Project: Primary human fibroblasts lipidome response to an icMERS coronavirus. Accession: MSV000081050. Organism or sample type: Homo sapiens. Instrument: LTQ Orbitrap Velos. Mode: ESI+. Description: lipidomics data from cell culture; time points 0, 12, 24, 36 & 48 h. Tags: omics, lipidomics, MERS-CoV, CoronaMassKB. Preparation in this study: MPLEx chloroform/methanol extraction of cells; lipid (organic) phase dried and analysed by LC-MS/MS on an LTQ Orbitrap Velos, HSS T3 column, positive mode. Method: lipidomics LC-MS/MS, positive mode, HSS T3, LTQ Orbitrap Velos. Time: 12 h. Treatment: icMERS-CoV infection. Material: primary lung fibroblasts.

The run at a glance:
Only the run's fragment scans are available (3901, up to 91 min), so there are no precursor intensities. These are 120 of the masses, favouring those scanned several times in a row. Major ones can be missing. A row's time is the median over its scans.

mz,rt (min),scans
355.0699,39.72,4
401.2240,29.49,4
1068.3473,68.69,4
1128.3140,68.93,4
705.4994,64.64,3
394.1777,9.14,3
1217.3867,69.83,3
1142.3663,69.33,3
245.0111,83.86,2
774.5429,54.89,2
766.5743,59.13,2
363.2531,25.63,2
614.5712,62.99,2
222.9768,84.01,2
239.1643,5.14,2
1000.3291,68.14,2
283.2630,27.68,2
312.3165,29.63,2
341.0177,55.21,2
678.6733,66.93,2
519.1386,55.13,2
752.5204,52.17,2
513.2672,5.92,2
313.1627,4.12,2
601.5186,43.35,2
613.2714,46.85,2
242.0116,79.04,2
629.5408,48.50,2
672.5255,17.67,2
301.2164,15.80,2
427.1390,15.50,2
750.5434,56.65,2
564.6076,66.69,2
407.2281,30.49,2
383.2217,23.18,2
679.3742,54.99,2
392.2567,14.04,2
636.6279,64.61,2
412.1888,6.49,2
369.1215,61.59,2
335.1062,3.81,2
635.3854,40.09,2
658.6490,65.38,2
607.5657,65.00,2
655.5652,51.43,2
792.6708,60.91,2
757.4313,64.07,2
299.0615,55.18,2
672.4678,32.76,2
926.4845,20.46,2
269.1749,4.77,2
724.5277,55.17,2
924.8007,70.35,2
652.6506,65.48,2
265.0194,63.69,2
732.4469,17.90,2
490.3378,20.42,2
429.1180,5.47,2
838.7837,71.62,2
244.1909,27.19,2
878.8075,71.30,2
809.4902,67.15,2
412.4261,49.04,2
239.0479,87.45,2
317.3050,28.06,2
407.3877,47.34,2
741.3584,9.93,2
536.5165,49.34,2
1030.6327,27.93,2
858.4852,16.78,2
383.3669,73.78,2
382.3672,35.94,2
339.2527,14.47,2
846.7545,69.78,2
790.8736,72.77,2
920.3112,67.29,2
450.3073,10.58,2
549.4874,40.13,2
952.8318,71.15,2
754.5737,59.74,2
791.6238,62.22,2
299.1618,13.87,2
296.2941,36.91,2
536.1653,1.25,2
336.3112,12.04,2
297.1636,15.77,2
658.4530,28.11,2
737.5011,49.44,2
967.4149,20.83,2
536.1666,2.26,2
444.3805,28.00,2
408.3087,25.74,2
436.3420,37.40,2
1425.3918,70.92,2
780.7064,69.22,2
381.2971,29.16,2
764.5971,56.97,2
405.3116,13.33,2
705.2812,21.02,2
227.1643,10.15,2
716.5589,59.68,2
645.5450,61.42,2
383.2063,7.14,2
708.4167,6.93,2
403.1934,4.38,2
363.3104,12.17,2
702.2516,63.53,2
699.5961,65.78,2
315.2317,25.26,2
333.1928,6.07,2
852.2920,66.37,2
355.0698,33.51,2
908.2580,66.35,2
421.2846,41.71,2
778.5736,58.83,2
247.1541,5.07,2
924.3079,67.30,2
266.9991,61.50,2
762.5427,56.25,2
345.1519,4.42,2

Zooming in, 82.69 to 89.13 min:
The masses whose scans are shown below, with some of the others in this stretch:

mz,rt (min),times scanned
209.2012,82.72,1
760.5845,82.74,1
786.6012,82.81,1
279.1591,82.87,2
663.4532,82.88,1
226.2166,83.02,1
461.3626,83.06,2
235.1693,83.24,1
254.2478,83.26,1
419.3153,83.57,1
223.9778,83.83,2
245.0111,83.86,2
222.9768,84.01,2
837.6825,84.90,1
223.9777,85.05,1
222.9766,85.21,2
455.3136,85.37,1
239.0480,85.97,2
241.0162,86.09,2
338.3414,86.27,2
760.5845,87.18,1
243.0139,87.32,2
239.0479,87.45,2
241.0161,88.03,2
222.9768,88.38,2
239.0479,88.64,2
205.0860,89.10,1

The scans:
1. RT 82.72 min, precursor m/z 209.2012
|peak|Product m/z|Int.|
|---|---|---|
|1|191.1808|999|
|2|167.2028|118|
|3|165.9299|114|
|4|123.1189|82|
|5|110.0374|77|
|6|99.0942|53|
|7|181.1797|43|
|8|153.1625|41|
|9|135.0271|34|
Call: Composition C13H25N2+; not identified further. A better scan would help confirm this. Much of the strong signal is not assigned to this ion.

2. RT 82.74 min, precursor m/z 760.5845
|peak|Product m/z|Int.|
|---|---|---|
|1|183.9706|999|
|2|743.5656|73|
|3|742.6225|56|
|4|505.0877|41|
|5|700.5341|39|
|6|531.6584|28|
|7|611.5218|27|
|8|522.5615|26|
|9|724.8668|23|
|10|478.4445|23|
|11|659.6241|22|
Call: Tentative composition C42H83NO8P+. A better scan would help confirm this. Much of the strong signal is not assigned to this ion.

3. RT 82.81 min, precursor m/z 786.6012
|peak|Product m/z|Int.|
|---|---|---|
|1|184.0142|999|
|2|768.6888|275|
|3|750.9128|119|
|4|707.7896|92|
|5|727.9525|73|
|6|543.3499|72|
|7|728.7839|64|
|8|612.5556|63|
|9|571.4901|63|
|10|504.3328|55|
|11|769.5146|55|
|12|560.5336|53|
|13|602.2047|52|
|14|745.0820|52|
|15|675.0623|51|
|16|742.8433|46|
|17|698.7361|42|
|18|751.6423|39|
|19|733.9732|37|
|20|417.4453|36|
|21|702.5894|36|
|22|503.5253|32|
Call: Tentative composition C44H85NO8P+.

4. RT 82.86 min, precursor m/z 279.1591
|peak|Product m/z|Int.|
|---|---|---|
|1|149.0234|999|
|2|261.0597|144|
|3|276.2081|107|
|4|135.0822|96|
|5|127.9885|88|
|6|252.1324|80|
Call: Likely formula C16H22O4 ([M+H]+, ion C16H23O4+).

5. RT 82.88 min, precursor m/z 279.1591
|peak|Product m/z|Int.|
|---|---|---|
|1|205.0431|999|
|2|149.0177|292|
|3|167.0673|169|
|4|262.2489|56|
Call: Composition C16H23O4+; not identified further. A better scan would help confirm this. Much of the strong signal is not assigned to this ion.

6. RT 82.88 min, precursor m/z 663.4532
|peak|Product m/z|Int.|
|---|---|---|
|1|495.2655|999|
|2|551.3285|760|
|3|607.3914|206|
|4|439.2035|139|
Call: Losses from the precursor: C4H8 to 607.3914. [M+H]+ of C42H63O4P, probably Tris(2,4-di-tert-butylphenyl)phosphate, CC(C)(C)c1ccc(OP(=O)(Oc2ccc(C(C)(C)C)cc2C(C)(C)C)Oc2ccc(C(C)(C)C)cc2C(C)(C)C)c(C(C)(C)C)c1.
Chance of each structure for C42H63O4P [M+H]+:
Tris(2,4-di-tert-butylphenyl)phosphate, CC(C)(C)c1ccc(OP(=O)(Oc2ccc(C(C)(C)C)cc2C(C)(C)C)Oc2ccc(C(C)(C)C)cc2C(C)(C)C)c(C(C)(C)C)c1, p=80%
tris(3,5-ditert-butylphenyl) phosphate, CC(C)(C)c1cc(OP(=O)(Oc2cc(C(C)(C)C)cc(C(C)(C)C)c2)Oc2cc(C(C)(C)C)cc(C(C)(C)C)c2)cc(C(C)(C)C)c1, p=4%
other, p=16%

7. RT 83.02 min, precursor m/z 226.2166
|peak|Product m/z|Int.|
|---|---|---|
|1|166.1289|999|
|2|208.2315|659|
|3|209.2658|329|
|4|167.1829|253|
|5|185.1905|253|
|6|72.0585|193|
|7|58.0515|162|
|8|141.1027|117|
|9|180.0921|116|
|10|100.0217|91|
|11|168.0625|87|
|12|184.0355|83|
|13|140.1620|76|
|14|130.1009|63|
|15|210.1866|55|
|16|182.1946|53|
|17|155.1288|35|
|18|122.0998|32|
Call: Tentative composition C14H28NO+. Another ion of the same compound would help confirm this. Much of the strong signal is not assigned to this ion.

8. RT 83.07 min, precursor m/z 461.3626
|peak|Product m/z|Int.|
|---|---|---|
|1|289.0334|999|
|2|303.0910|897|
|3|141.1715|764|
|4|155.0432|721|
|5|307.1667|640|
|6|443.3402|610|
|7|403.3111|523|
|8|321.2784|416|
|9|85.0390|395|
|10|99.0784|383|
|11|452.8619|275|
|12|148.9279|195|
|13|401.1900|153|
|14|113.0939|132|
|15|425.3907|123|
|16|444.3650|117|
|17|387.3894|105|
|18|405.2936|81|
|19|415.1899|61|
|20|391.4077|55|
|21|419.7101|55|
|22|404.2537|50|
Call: Tentative composition C29H49O4+. A better scan would help confirm this. Much of the strong signal is not assigned to this ion.

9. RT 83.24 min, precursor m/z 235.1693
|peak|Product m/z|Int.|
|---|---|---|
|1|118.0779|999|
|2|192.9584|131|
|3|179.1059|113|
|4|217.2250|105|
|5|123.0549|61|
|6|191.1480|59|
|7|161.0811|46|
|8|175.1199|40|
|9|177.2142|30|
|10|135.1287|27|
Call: Losses from the precursor: C4H8 to 179.1059. Likely formula C15H22O2 ([M+H]+, ion C15H23O2+).

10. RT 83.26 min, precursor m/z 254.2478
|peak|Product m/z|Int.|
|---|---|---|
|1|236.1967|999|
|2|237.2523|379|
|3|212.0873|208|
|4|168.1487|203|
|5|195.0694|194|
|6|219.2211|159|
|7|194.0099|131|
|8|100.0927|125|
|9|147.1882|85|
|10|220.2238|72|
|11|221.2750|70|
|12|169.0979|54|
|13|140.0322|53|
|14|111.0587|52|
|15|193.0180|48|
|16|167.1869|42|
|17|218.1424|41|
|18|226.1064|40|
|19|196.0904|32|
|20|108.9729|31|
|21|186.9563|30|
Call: Tentative composition C16H32NO+. A better scan would help confirm this. Much of the strong signal is not assigned to this ion.

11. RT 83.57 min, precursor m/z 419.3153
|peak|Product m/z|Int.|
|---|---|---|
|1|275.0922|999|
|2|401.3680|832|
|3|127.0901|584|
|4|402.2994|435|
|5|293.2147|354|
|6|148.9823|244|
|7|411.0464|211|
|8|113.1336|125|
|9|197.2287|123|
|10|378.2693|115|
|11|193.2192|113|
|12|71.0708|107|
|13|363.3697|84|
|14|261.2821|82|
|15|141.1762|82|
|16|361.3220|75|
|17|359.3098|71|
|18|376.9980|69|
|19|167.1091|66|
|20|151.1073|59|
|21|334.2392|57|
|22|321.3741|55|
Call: Tentative composition C26H43O4+. Much of the strong signal is not assigned to this ion.

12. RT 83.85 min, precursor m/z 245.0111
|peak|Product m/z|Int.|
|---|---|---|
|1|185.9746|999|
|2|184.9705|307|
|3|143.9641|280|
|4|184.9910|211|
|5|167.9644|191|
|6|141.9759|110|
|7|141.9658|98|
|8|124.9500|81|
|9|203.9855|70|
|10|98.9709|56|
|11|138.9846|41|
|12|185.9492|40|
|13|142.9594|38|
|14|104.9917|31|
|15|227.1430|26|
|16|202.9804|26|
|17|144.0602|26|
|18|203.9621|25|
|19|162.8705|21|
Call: Likely inorganic or metal-containing ion.

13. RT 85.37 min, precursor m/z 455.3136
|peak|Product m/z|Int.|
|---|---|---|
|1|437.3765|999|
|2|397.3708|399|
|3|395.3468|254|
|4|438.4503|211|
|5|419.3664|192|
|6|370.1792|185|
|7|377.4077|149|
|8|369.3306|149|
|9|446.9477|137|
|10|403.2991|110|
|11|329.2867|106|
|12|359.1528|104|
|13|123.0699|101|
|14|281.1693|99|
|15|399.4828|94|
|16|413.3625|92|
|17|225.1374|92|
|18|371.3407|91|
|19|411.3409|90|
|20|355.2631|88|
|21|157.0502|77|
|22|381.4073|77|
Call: Tentative composition C27H44NaO4+. Another ion of the same compound would help confirm this. Much of the strong signal is not assigned to this ion.

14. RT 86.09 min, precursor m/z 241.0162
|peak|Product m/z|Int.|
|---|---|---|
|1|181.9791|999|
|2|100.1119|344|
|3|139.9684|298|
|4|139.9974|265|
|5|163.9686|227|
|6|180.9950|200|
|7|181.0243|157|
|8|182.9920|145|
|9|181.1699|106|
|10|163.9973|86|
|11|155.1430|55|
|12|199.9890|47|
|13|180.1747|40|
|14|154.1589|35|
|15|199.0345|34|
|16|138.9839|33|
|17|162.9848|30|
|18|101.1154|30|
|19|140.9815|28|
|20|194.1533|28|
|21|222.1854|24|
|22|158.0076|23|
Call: Probably not a sample metabolite as such: calcium adduct ion, CaC4H13N2O5S+.

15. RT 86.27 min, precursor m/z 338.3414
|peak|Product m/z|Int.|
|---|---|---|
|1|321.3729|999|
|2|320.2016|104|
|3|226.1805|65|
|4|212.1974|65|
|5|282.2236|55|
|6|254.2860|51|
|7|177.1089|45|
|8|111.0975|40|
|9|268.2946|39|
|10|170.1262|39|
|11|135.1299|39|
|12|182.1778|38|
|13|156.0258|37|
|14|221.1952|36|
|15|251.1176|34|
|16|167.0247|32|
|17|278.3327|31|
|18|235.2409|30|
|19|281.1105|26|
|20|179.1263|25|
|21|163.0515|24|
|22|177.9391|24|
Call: Composition C22H44NO+; not identified further. A better scan would help confirm this. Much of the strong signal is not assigned to this ion.

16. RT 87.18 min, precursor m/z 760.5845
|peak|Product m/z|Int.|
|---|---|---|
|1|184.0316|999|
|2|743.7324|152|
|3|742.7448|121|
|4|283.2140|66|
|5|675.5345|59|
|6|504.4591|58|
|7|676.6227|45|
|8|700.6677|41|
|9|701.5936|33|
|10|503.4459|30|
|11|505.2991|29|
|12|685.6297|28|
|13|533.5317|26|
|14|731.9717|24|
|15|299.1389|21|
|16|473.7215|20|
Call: Composition C42H83NO8P+; not identified further.

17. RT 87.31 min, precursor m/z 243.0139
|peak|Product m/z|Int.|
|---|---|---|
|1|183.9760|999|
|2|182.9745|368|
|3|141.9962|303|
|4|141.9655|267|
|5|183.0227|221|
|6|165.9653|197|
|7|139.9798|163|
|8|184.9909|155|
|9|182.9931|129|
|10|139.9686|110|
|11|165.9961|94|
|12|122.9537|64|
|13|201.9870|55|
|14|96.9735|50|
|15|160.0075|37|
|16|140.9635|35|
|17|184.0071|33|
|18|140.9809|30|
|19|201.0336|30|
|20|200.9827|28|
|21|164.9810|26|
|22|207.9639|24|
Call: Likely inorganic or metal-containing ion.

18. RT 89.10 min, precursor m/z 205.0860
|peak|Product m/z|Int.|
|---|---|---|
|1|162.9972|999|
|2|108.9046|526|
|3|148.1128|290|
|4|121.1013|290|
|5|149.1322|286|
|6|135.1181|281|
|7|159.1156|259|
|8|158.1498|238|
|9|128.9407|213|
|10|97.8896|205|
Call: Not annotated.

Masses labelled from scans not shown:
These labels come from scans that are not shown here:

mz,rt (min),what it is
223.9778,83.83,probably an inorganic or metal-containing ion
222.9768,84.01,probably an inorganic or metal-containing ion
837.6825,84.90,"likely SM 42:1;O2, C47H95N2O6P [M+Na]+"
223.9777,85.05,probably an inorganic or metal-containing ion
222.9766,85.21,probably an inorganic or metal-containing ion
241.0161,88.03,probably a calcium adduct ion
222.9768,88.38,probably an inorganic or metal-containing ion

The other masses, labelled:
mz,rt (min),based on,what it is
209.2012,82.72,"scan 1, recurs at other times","probably C13H25N2+ (the spectrum may be mixed) (perhaps background, or a peak's tail)"
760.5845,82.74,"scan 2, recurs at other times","tentatively C42H83NO8P+ (the spectrum may be mixed) (perhaps background, or a peak's tail)"
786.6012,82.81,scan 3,tentatively C44H85NO8P+
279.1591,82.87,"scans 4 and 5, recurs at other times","probably C16H22O4 [M+H]+ (perhaps background, or a peak's tail)"
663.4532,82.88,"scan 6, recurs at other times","likely Tris(2,4-di-tert-butylphenyl)phosphate, C42H63O4P [M+H]+, usually a lab contaminant (perhaps background, or a peak's tail)"
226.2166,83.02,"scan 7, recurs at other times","tentatively C14H28NO+ (the spectrum may be mixed) (perhaps background, or a peak's tail)"
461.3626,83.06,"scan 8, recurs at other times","tentatively C29H49O4+ (the spectrum may be mixed) (perhaps background, or a peak's tail)"
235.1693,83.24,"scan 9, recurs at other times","probably C15H22O2 [M+H]+ (perhaps background, or a peak's tail)"
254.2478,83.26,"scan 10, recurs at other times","tentatively C16H32NO+ (the spectrum may be mixed) (perhaps background, or a peak's tail)"
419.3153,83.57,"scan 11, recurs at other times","tentatively C26H43O4+ (the spectrum may be mixed) (perhaps background, or a peak's tail)"
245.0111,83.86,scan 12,probably an inorganic or metal-containing ion
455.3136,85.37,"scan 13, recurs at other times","tentatively C27H44NaO4+ (the spectrum may be mixed) (perhaps background, or a peak's tail)"
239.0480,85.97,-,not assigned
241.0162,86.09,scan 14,probably a calcium adduct ion
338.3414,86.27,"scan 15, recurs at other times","probably C22H44NO+ (the spectrum may be mixed) (perhaps background, or a peak's tail)"
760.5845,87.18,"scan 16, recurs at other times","C42H83NO8P+ (perhaps background, or a peak's tail)"
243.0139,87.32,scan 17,probably an inorganic or metal-containing ion
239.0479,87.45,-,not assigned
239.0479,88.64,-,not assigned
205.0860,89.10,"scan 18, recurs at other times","not assigned (perhaps background, or a peak's tail)"